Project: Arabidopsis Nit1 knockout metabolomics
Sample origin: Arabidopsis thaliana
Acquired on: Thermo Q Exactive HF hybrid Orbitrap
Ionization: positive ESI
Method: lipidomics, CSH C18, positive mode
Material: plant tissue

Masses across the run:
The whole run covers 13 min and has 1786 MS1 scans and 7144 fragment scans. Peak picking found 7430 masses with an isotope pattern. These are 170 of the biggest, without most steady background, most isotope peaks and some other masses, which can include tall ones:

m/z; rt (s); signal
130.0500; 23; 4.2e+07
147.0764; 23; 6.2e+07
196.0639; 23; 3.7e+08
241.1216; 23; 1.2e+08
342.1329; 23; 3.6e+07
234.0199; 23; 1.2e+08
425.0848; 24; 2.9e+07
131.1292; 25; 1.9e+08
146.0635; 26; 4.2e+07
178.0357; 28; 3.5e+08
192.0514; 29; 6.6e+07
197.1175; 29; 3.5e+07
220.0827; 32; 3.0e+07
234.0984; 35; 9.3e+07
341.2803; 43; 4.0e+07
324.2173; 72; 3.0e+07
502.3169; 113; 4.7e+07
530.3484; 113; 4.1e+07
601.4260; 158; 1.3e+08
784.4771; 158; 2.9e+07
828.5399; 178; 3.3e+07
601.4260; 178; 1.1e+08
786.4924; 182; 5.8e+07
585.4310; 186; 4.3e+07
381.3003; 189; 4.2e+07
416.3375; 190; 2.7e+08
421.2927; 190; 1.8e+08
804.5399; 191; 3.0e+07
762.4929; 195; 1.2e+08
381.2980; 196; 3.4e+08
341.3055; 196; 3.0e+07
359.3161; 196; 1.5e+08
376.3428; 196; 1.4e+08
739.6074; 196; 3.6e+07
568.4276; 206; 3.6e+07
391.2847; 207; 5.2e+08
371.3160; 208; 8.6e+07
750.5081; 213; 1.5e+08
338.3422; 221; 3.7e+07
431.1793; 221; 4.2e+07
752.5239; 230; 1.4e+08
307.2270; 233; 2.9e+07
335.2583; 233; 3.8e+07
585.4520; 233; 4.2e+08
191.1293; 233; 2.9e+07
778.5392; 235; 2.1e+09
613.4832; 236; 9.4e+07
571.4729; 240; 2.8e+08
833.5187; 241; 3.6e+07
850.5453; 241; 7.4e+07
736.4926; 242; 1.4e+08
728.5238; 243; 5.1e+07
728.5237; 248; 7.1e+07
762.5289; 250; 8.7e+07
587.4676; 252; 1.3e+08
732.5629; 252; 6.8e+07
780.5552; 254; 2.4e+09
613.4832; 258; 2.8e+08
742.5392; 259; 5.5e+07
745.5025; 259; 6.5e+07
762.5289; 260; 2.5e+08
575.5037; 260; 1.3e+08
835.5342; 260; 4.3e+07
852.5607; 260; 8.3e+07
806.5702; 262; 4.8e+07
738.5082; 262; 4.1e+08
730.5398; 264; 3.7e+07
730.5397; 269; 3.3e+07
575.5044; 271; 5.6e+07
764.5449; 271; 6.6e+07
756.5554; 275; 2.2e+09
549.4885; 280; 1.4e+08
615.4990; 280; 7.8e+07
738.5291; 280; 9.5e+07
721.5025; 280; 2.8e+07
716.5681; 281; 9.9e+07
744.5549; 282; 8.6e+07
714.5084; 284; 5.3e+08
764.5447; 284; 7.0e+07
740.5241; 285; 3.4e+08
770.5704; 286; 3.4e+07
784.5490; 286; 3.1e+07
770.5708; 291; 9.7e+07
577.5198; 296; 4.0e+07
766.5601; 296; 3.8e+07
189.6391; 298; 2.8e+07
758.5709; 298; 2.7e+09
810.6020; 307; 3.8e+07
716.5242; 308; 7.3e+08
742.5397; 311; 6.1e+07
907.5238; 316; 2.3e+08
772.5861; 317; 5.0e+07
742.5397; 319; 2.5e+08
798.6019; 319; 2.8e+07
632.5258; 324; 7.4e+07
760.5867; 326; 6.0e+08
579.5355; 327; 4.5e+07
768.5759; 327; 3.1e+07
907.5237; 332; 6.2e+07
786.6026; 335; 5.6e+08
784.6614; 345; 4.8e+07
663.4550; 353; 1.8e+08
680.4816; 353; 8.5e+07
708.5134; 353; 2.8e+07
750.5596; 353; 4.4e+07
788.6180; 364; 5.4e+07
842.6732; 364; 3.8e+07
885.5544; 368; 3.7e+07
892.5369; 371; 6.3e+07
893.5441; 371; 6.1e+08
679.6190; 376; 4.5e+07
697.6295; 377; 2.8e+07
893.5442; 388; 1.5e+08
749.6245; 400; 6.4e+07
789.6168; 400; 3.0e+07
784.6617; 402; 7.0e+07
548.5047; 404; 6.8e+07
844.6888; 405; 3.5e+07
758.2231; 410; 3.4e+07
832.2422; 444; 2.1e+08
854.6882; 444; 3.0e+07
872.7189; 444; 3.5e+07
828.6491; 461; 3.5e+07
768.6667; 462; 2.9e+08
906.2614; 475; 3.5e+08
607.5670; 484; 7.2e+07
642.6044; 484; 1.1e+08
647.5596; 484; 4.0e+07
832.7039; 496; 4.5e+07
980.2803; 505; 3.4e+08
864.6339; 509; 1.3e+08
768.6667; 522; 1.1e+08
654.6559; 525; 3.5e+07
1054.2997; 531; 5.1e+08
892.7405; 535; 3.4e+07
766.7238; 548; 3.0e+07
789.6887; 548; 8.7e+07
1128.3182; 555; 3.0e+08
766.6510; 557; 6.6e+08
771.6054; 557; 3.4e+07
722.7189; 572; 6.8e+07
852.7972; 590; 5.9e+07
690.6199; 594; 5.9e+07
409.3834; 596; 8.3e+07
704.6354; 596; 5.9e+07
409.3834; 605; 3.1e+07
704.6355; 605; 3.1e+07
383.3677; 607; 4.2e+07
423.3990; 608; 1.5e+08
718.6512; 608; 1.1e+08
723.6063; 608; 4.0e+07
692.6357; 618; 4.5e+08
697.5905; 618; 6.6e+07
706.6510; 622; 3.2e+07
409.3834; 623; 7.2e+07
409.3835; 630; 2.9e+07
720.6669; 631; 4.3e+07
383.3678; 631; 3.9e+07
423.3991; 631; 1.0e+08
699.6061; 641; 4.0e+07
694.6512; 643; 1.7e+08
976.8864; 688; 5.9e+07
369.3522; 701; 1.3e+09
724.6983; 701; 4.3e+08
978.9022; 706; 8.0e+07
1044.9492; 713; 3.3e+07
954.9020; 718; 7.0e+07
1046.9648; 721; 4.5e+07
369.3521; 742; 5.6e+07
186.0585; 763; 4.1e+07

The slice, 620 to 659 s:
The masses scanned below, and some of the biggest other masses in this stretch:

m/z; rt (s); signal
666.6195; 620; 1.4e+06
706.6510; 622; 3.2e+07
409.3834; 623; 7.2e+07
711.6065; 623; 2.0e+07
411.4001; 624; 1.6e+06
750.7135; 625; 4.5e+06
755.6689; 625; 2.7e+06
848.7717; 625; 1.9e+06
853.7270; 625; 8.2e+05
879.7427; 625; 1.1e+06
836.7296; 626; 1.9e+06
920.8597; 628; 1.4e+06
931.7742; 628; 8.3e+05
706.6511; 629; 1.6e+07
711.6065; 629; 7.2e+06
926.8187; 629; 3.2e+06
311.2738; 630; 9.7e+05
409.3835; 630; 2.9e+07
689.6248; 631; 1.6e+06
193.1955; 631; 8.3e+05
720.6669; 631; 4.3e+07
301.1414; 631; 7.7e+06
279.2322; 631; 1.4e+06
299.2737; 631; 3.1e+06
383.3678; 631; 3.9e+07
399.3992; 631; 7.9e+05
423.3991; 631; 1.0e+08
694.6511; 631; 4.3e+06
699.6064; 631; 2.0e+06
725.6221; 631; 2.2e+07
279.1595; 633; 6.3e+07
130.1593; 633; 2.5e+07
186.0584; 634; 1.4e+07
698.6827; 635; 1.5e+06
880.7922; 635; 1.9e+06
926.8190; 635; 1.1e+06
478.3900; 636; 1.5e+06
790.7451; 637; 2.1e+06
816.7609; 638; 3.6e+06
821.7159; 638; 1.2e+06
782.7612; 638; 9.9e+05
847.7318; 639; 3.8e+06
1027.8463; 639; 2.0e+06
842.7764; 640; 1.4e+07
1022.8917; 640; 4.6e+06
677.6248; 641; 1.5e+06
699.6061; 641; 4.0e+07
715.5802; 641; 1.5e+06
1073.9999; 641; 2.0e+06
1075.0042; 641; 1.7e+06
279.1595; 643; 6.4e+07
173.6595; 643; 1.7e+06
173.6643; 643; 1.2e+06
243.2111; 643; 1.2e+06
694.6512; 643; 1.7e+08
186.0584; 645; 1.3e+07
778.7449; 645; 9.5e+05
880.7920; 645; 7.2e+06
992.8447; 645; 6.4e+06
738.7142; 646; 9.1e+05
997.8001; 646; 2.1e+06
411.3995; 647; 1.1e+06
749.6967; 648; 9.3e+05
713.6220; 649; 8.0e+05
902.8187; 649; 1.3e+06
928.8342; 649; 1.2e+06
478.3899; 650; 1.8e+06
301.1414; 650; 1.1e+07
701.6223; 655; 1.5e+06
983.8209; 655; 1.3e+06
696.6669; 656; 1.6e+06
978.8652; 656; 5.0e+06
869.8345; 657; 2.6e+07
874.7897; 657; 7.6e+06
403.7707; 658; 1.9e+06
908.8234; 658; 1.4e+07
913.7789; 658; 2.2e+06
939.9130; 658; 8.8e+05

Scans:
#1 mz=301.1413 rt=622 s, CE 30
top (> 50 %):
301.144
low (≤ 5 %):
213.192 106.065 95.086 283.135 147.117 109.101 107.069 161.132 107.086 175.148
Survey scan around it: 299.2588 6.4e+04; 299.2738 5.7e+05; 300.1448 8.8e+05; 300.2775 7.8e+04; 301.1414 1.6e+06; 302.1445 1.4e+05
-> Fragments with one fitting formula: 109.101 C8H13+, 107.086 C8H11+, 106.065 C7H8N+, 95.086 C7H11+.

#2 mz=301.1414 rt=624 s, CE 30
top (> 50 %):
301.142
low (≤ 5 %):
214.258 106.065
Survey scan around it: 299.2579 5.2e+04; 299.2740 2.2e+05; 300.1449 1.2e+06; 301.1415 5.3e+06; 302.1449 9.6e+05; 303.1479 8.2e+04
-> Composition C16H22NaO4+; not identified further. This ion alone may not settle the call.

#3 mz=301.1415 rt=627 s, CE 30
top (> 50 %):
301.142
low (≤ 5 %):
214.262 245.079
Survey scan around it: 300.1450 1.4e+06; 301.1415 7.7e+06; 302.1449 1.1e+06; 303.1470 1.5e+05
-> Composition C16H22NaO4+; not identified further. A better scan would help confirm this.

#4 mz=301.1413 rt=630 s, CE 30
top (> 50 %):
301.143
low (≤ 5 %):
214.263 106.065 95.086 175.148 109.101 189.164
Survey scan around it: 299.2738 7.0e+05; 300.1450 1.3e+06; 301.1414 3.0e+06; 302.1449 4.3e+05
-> Composition C16H22NaO4+; not identified further. A better scan would help confirm this.

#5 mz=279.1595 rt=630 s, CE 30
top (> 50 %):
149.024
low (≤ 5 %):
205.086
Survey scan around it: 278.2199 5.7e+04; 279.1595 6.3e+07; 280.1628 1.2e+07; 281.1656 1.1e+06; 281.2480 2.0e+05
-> [M+H]+ of C16H22O4; a weak lead is Dibutyl phthalate, CCCCOC(=O)c1ccccc1C(=O)OCCCC or something close to it. Estimated probability 0.61.
Chance of each structure for C16H22O4 [M+H]+:
- Dibutyl phthalate, CCCCOC(=O)c1ccccc1C(=O)OCCCC (48%)
- Diisobutyl phthalate, CC(C)COC(=O)c1ccccc1C(=O)OCC(C)C (7%)
- Octyl hydrogen phthalate, CCCCCCCCOC(=O)c1ccccc1C(=O)O (5%)
- not listed (40%)
Fragment ions:
- 149.024 = C8H5O3+

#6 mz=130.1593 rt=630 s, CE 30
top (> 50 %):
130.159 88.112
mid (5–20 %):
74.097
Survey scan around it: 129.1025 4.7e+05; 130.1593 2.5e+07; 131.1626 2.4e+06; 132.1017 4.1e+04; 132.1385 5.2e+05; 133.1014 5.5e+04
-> Composition C8H20N+; not identified further. Estimated probability 1.00. Likely class: Organonitrogen compounds.
Fragment ions:
- 74.097 = C4H12N+
- 88.112 = C5H14N+
- 130.159 = precursor

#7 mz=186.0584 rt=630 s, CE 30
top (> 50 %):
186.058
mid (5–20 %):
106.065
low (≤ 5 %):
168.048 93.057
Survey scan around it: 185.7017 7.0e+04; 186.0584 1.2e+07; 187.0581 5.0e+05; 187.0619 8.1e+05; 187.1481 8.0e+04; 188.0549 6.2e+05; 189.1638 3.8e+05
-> Best ion formula, uncertain: C8H12NO2S+. This spectrum alone may not be enough to confirm it. Estimated probability 0.82.
Fragment ions:
- 93.057 = C6H7N+•
- 106.065 = C7H8N+
- 168.048 = C8H10NOS+
- 186.058 = precursor

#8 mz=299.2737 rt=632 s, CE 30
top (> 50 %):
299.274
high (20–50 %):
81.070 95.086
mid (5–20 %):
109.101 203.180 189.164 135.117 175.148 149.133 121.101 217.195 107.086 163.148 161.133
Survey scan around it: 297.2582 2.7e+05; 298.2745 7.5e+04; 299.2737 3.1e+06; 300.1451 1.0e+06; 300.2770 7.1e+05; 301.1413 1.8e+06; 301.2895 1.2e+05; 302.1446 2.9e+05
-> Composition C22H35+; not identified further. Estimated probability 0.98.
Fragment ions:
- 81.070 = C6H9+
- 95.086 = C7H11+
- 107.086 = C8H11+
- 109.101 = C8H13+
- 135.117 = C10H15+
- 149.133 = C11H17+
- 161.133 = C12H17+
- 163.148 = C12H19+
- 175.148 = C13H19+
- 189.164 = C14H21+
- 203.180 = C15H23+
- 217.195 = C16H25+
- 299.274 = precursor

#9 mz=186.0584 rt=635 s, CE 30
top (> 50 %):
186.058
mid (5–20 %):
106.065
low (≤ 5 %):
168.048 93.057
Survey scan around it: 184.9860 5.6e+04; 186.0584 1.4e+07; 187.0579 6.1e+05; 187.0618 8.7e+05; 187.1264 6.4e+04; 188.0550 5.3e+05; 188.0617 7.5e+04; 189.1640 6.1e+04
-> Best ion formula, uncertain: C8H12NO2S+. This spectrum alone may not be enough to confirm it. Estimated probability 0.82.
Fragment ions:
- 93.057 = C6H7N+•
- 106.065 = C7H8N+
- 168.048 = C8H10NOS+
- 186.058 = precursor

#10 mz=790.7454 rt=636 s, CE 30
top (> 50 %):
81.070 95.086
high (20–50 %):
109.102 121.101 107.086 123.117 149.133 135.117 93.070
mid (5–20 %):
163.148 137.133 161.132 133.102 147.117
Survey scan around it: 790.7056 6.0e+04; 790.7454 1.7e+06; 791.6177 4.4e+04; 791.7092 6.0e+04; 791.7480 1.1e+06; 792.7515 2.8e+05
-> Best ion formula, uncertain: C54H96NO2+. Estimated probability 0.59.
Fragment ions:
- 81.070 = C6H9+
- 93.070 = C7H9+
- 95.086 = C7H11+
- 107.086 = C8H11+
- 109.102 = C8H13+
- 123.117 = C9H15+
- 133.102 = C10H13+
- 135.117 = C10H15+
- 137.133 = C10H17+
- 147.117 = C11H15+
- 149.133 = C11H17+
- 161.132 = C12H17+
- 163.148 = C12H19+

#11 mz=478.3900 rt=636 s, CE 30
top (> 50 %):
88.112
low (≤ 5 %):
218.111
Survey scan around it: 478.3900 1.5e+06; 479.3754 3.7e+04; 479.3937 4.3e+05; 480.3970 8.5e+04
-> Best ion formula, uncertain: C29H52NO4+. Estimated probability 0.81.
Fragment ions:
- 88.112 = C5H14N+

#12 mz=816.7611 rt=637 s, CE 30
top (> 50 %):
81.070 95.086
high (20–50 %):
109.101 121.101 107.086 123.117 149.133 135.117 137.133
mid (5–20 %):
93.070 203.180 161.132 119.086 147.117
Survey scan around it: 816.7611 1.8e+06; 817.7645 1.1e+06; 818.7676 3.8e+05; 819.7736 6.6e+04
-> Fragments with one fitting formula: 161.132 C12H17+, 149.133 C11H17+, 147.117 C11H15+, 137.133 C10H17+, 135.117 C10H15+, 123.117 C9H15+, 119.086 C9H11+, 109.101 C8H13+, 107.086 C8H11+, 95.086 C7H11+, 93.070 C7H9+, 81.070 C6H9+.

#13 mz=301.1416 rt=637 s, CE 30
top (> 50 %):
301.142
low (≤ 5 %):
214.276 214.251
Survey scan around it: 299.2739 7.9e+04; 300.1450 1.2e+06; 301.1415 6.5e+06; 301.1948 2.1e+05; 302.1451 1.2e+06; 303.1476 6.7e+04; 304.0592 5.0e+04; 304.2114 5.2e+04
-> Composition C16H22NaO4+; not identified further. This ion alone may not settle the call.

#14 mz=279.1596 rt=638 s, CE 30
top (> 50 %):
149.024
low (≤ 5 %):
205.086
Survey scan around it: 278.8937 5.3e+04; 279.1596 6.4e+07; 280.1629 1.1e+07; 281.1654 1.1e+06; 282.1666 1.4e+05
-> [M+H]+ of C16H22O4; a weak lead is Dibutyl phthalate, CCCCOC(=O)c1ccccc1C(=O)OCCCC or something close to it. Estimated probability 0.61.
Chance of each structure for C16H22O4 [M+H]+:
- Dibutyl phthalate, CCCCOC(=O)c1ccccc1C(=O)OCCCC (47%)
- Diisobutyl phthalate, CC(C)COC(=O)c1ccccc1C(=O)OCC(C)C (6%)
- Octyl hydrogen phthalate, CCCCCCCCOC(=O)c1ccccc1C(=O)O (5%)
- not listed (42%)
Fragment ions:
- 149.024 = C8H5O3+

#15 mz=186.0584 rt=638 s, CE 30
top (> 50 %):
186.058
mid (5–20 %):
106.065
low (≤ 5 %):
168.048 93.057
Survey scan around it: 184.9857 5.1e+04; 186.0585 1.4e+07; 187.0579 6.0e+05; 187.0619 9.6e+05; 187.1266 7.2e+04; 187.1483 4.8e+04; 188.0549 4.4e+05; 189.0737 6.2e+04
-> Best ion formula, uncertain: C8H12NO2S+. This spectrum alone may not be enough to confirm it. Estimated probability 0.82.
Fragment ions:
- 93.057 = C6H7N+•
- 106.065 = C7H8N+
- 168.048 = C8H10NOS+
- 186.058 = precursor

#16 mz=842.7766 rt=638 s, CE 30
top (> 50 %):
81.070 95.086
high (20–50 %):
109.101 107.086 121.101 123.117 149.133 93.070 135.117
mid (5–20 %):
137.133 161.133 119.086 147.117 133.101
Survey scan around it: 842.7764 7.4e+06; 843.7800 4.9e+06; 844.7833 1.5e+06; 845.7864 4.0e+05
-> Best ion formula, uncertain: C58H100NO2+. Estimated probability 0.58.
Fragment ions:
- 81.070 = C6H9+
- 93.070 = C7H9+
- 95.086 = C7H11+
- 107.086 = C8H11+
- 109.101 = C8H13+
- 119.086 = C9H11+
- 123.117 = C9H15+
- 133.101 = C10H13+
- 135.117 = C10H15+
- 137.133 = C10H17+
- 147.117 = C11H15+
- 149.133 = C11H17+
- 161.133 = C12H17+

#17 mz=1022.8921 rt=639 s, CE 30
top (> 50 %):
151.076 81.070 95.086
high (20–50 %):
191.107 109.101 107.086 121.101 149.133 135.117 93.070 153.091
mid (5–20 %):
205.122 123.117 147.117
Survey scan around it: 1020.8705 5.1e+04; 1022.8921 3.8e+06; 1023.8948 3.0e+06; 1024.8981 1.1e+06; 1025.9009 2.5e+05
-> Fragments with one fitting formula: 153.091 C9H13O2+, 151.076 C9H11O2+, 149.133 C11H17+, 147.117 C11H15+, 135.117 C10H15+, 123.117 C9H15+, 109.101 C8H13+, 107.086 C8H11+, 95.086 C7H11+, 93.070 C7H9+, 81.070 C6H9+.

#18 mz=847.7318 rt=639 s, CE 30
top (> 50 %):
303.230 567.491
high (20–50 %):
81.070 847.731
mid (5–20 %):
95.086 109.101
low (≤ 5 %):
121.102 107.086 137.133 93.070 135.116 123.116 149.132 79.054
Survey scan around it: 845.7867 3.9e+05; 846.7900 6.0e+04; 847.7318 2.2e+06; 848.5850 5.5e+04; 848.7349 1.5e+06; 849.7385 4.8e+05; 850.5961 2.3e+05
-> Fragments with one fitting formula: 109.101 C8H13+, 95.086 C7H11+, 81.070 C6H9+.

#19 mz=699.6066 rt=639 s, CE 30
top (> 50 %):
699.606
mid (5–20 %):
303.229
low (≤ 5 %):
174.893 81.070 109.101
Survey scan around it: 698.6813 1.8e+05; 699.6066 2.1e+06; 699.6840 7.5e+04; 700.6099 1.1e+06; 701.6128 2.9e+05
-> [M+Na]+ of C47H80O2; probably SE 29:1/18:2, CCCCCC=CCC=CCCCCCCCC(=O)OC1CCC2(C)C(=CCC3C2CCC2(C)C(C(C)CCC(CC)C(C)C)CCC32)C1 or a near isomer. This ion alone may not settle the call. Estimated probability 0.89.
Fragment ions:
- 81.070 = C6H9+
- 109.101 = C8H13+
- 303.229 = C18H32NaO2+
- 699.606 = precursor

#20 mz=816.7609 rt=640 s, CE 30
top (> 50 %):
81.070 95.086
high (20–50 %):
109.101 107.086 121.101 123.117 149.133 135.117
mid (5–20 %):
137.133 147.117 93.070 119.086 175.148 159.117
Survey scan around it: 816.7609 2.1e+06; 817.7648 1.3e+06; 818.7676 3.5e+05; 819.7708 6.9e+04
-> Fragments with one fitting formula: 159.117 C12H15+, 149.133 C11H17+, 147.117 C11H15+, 137.133 C10H17+, 135.117 C10H15+, 123.117 C9H15+, 119.086 C9H11+, 109.101 C8H13+, 107.086 C8H11+, 95.086 C7H11+, 93.070 C7H9+, 81.070 C6H9+.

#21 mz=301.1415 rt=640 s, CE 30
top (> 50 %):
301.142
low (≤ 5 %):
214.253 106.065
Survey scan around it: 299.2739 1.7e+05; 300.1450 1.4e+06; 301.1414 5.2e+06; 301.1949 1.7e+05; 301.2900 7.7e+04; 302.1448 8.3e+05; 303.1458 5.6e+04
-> Composition C16H22NaO4+; not identified further. This ion alone may not settle the call.

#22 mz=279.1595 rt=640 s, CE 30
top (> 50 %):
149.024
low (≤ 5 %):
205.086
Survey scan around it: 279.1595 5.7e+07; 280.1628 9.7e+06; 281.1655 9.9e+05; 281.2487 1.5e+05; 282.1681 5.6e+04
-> [M+H]+ of C16H22O4; a weak lead is Dibutyl phthalate, CCCCOC(=O)c1ccccc1C(=O)OCCCC or something close to it. Estimated probability 0.61.
Chance of each structure for C16H22O4 [M+H]+:
- Dibutyl phthalate, CCCCOC(=O)c1ccccc1C(=O)OCCCC (47%)
- Diisobutyl phthalate, CC(C)COC(=O)c1ccccc1C(=O)OCC(C)C (6%)
- Octyl hydrogen phthalate, CCCCCCCCOC(=O)c1ccccc1C(=O)O (5%)
- not listed (42%)
Fragment ions:
- 149.024 = C8H5O3+

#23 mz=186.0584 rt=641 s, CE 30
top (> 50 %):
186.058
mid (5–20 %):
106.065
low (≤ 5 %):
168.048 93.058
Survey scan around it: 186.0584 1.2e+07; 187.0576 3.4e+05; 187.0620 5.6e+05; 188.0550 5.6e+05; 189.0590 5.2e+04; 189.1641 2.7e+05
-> Best ion formula, uncertain: C8H12NO2S+. This spectrum alone may not be enough to confirm it. Estimated probability 0.81.
Fragment ions:
- 93.058 = C6H7N+•
- 106.065 = C7H8N+
- 168.048 = C8H10NOS+
- 186.058 = precursor

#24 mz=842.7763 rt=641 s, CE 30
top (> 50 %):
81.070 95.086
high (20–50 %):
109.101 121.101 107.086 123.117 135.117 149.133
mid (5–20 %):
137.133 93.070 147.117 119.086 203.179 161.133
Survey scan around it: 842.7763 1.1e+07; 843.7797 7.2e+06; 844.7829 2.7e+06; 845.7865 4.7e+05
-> Best ion formula, uncertain: C58H100NO2+. Estimated probability 0.58.
Fragment ions:
- 81.070 = C6H9+
- 93.070 = C7H9+
- 95.086 = C7H11+
- 107.086 = C8H11+
- 109.101 = C8H13+
- 119.086 = C9H11+
- 123.117 = C9H15+
- 135.117 = C10H15+
- 137.133 = C10H17+
- 147.117 = C11H15+
- 149.133 = C11H17+
- 161.133 = C12H17+
- 203.179 = C15H23+

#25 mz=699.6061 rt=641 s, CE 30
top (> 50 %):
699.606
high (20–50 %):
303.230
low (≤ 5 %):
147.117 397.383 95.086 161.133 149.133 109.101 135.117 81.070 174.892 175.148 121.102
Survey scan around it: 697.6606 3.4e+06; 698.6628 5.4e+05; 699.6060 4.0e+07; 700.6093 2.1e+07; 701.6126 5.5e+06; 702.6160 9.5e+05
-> [M+Na]+ of C47H80O2; probably SE 29:1/18:2, CCCCCC=CCC=CCCCCCCCC(=O)OC1CCC2(C)C(=CCC3C2CCC2(C)C(C(C)CCC(CC)C(C)C)CCC32)C1 or a near isomer. Estimated probability 0.80.
Fragment ions:
- 81.070 = C6H9+
- 95.086 = C7H11+
- 109.101 = C8H13+
- 135.117 = C10H15+
- 147.117 = C11H15+
- 149.133 = C11H17+
- 161.133 = C12H17+
- 175.148 = C13H19+
- 303.230 = C18H32NaO2+
- 397.383 = C29H49+
- 699.606 = precursor

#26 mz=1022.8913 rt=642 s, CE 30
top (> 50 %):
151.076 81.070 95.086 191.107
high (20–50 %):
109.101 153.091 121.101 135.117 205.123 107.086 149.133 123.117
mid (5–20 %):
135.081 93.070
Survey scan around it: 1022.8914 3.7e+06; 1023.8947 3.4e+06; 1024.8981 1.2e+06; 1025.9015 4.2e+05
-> Fragments with one fitting formula: 153.091 C9H13O2+, 151.076 C9H11O2+, 149.133 C11H17+, 135.117 C10H15+, 135.081 C9H11O+, 123.117 C9H15+, 109.101 C8H13+, 107.086 C8H11+, 95.086 C7H11+, 93.070 C7H9+, 81.070 C6H9+.

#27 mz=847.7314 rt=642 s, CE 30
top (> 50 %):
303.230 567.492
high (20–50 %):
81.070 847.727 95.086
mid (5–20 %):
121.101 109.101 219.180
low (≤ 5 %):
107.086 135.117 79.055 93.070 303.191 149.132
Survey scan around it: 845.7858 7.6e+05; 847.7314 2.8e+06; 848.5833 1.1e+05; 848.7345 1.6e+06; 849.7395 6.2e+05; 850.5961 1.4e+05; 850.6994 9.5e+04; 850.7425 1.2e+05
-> Fragments with one fitting formula: 109.101 C8H13+, 95.086 C7H11+, 81.070 C6H9+.

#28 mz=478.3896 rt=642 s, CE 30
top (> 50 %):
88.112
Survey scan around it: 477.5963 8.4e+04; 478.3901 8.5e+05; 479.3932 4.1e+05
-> Composition C29H52NO4+; not identified further. Estimated probability 0.92. Likely class: Steroids and steroid derivatives. A better scan would help confirm this.
Fragment ions:
- 88.112 = C5H14N+

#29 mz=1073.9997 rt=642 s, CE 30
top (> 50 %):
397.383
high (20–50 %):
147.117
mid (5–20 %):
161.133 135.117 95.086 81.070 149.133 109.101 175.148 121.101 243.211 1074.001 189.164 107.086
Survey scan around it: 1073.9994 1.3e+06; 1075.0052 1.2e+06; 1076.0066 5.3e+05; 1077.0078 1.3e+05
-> Fragments with one fitting formula: 161.133 C12H17+, 149.133 C11H17+, 147.117 C11H15+, 135.117 C10H15+, 109.101 C8H13+, 107.086 C8H11+, 95.086 C7H11+, 81.070 C6H9+.

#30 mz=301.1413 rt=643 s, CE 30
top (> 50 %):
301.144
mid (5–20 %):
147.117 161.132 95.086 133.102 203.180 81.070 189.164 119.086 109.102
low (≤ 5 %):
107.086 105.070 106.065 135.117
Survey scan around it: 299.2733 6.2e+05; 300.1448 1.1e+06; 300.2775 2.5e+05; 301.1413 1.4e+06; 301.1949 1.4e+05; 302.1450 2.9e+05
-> Fragments with one fitting formula: 161.132 C12H17+, 147.117 C11H15+, 135.117 C10H15+, 133.102 C10H13+, 119.086 C9H11+, 109.102 C8H13+, 107.086 C8H11+, 106.065 C7H8N+, 105.070 C8H9+, 95.086 C7H11+, 81.070 C6H9+. Ranked ion formulas (unconfirmed): C16H22NaO4+, score 0.23.

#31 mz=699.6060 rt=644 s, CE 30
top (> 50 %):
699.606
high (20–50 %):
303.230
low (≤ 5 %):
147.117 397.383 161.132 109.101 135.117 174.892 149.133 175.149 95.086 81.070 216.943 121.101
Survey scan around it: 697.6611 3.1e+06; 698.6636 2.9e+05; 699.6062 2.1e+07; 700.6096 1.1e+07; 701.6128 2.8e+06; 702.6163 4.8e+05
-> [M+Na]+ of C47H80O2; probably SE 29:1/18:2, CCCCCC=CCC=CCCCCCCCC(=O)OC1CCC2(C)C(=CCC3C2CCC2(C)C(C(C)CCC(CC)C(C)C)CCC32)C1 or a near isomer. Estimated probability 0.80.
Fragment ions:
- 95.086 = C7H11+
- 109.101 = C8H13+
- 135.117 = C10H15+
- 147.117 = C11H15+
- 149.133 = C11H17+
- 161.132 = C12H17+
- 175.149 = C13H19+
- 303.230 = C18H32NaO2+
- 397.383 = C29H49+
- 699.606 = precursor

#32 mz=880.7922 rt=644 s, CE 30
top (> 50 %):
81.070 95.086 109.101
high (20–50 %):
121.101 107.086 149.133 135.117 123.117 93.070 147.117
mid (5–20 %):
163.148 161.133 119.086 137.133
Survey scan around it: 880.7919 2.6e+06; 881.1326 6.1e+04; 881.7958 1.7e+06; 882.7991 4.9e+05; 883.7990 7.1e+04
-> Fragments with one fitting formula: 163.148 C12H19+, 161.133 C12H17+, 149.133 C11H17+, 147.117 C11H15+, 137.133 C10H17+, 135.117 C10H15+, 123.117 C9H15+, 119.086 C9H11+, 109.101 C8H13+, 107.086 C8H11+, 95.086 C7H11+, 93.070 C7H9+, 81.070 C6H9+.

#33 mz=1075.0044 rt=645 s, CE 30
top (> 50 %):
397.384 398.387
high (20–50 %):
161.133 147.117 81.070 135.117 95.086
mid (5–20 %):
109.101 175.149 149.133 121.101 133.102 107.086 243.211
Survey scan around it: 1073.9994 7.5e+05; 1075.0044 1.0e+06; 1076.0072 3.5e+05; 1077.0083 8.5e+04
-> Fragments with one fitting formula: 161.133 C12H17+, 147.117 C11H15+, 135.117 C10H15+, 133.102 C10H13+, 109.101 C8H13+, 107.086 C8H11+, 95.086 C7H11+, 81.070 C6H9+.

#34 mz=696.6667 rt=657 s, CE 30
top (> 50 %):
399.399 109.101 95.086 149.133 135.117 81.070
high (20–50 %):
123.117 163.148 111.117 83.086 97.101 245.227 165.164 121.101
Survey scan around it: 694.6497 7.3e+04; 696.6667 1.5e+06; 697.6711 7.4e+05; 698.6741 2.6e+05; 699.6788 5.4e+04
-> Ion C47H86NO2+, likely [M+NH4]+ of C47H82O2; structure open. Estimated probability 0.99.
Chance of each structure for C47H82O2 [M+NH4]+:
- CCCCCC=CCC=CCCCCCCCC(=O)OCCC(CCC(C)C1CCC2C3CCC4CCCCC4(C)C3CCC12C)C(C)C (10%)
- CCCCCCCCCCCCCC=CC=CC(=O)OC1CCC2(C)C(CCC3C2CCC2(C)C(C(C)CCC(CC)C(C)C)CCC32)C1 (9%)
- not listed (81%)
Fragment ions:
- 81.070 = C6H9+
- 83.086 = C6H11+
- 95.086 = C7H11+
- 97.101 = C7H13+
- 109.101 = C8H13+
- 111.117 = C8H15+
- 123.117 = C9H15+
- 135.117 = C10H15+
- 149.133 = C11H17+
- 163.148 = C12H19+
- 165.164 = C12H21+
- 245.227 = C18H29+
- 399.399 = C29H51+

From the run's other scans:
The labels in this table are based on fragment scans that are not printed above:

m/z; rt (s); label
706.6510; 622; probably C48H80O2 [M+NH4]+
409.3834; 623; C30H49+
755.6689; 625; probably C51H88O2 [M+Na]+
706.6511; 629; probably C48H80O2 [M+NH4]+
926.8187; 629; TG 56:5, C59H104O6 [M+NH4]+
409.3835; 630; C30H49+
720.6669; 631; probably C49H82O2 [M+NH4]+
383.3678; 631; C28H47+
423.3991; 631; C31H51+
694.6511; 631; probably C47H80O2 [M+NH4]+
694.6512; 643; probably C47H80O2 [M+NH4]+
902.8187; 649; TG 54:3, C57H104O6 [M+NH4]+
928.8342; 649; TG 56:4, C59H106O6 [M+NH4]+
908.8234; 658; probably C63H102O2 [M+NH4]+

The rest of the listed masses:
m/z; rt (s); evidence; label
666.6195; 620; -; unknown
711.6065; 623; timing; probably [M+Na]+ of the molecule that gives 706.6510 (C48H80O2)
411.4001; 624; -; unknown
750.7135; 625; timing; probably [M+NH4]+ of the molecule that gives 755.6689 (C51H88O2)
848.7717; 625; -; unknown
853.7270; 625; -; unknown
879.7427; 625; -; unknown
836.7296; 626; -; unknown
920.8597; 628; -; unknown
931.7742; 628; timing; probably [M+Na]+ of the molecule that gives 926.8187 (TG 56:5)
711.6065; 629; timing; probably [M+Na]+ of the molecule that gives 706.6511 (C48H80O2)
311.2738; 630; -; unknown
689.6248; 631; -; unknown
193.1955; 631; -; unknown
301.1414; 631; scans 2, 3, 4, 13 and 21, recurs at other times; probably C16H22NaO4+ (perhaps background, or a peak's tail)
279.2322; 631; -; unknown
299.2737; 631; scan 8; C22H35+
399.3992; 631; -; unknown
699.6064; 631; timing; probably [M+Na]+ of the molecule that gives 694.6511 (C47H80O2)
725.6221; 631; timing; probably [M+Na]+ of the molecule that gives 720.6669 (C49H82O2)
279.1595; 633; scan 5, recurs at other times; tentatively Dibutyl phthalate or an isomer, C16H22O4 [M+H]+, usually a lab contaminant (perhaps background, or a peak's tail)
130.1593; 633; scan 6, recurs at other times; C8H20N+ (perhaps background, or a peak's tail)
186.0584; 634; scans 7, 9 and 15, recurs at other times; tentatively C8H12NO2S+ (perhaps background, or a peak's tail)
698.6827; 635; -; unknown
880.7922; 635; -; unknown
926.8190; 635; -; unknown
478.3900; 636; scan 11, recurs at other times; tentatively C29H52NO4+ (perhaps background, or a peak's tail)
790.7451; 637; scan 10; tentatively C54H96NO2+
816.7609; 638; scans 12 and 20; unknown
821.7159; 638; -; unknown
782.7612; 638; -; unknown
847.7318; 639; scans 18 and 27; unknown
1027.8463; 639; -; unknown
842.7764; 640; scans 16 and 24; tentatively C58H100NO2+
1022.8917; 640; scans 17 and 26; unknown
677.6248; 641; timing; probably [M+H]+ of the molecule that gives 699.6061 (likely SE 29:1/18:2 or an isomer)
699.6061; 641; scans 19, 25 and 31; likely SE 29:1/18:2 or an isomer, C47H80O2 [M+Na]+
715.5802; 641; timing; probably [M+K]+ of the molecule that gives 699.6061 (likely SE 29:1/18:2 or an isomer)
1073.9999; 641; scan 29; unknown
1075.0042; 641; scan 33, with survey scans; probably an isotope peak of 1073.9999
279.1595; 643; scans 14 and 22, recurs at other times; tentatively Dibutyl phthalate or an isomer, C16H22O4 [M+H]+, usually a lab contaminant (perhaps background, or a peak's tail)
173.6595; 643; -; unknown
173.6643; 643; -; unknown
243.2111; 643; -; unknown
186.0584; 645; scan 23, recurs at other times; tentatively C8H12NO2S+ (perhaps background, or a peak's tail)
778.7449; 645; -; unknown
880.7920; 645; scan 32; unknown
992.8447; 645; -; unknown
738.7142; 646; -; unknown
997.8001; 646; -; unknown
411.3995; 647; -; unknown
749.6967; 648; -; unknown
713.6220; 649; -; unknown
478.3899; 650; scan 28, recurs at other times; probably C29H52NO4+ (perhaps background, or a peak's tail)
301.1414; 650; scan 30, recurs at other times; unknown (perhaps background, or a peak's tail)
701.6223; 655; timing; probably [M+Na]+ of the molecule that gives 696.6669 (C47H82O2)
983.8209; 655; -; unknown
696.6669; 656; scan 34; probably C47H82O2 [M+NH4]+
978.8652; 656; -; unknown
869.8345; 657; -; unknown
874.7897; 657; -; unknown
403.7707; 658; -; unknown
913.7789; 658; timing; probably [M+Na]+ of the molecule that gives 908.8234 (C63H102O2)
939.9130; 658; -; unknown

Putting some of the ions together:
- At 622 s, 2 masses probably come from one molecule, C48H80O2: 706.6510 [M+NH4]+ and 711.6065 [M+Na]+.
- At 625 s, 2 masses probably come from one molecule, C51H88O2: 755.6689 [M+Na]+ and 750.7135 [M+NH4]+.
- At 629 s, 2 masses probably come from one molecule, TG 56:5 (C59H104O6): 926.8187 [M+NH4]+ and 931.7742 [M+Na]+.
- At 629 s, 2 masses probably come from one molecule, C48H80O2: 706.6511 [M+NH4]+ and 711.6065 [M+Na]+.
- At 631 s, 2 masses probably come from one molecule, C49H82O2: 720.6669 [M+NH4]+ and 725.6221 [M+Na]+.
- At 631 s, 2 masses probably come from one molecule, C47H80O2: 694.6511 [M+NH4]+ and 699.6064 [M+Na]+.
- At 641 s, 3 masses probably come from one molecule, likely SE 29:1/18:2 or an isomer (C47H80O2): 699.6061 [M+Na]+, 677.6248 [M+H]+ and 715.5802 [M+K]+.
- At 656 s, 2 masses probably come from one molecule, C47H82O2: 696.6669 [M+NH4]+ and 701.6223 [M+Na]+.
- At 658 s, 2 masses probably come from one molecule, C63H102O2: 908.8234 [M+NH4]+ and 913.7789 [M+Na]+.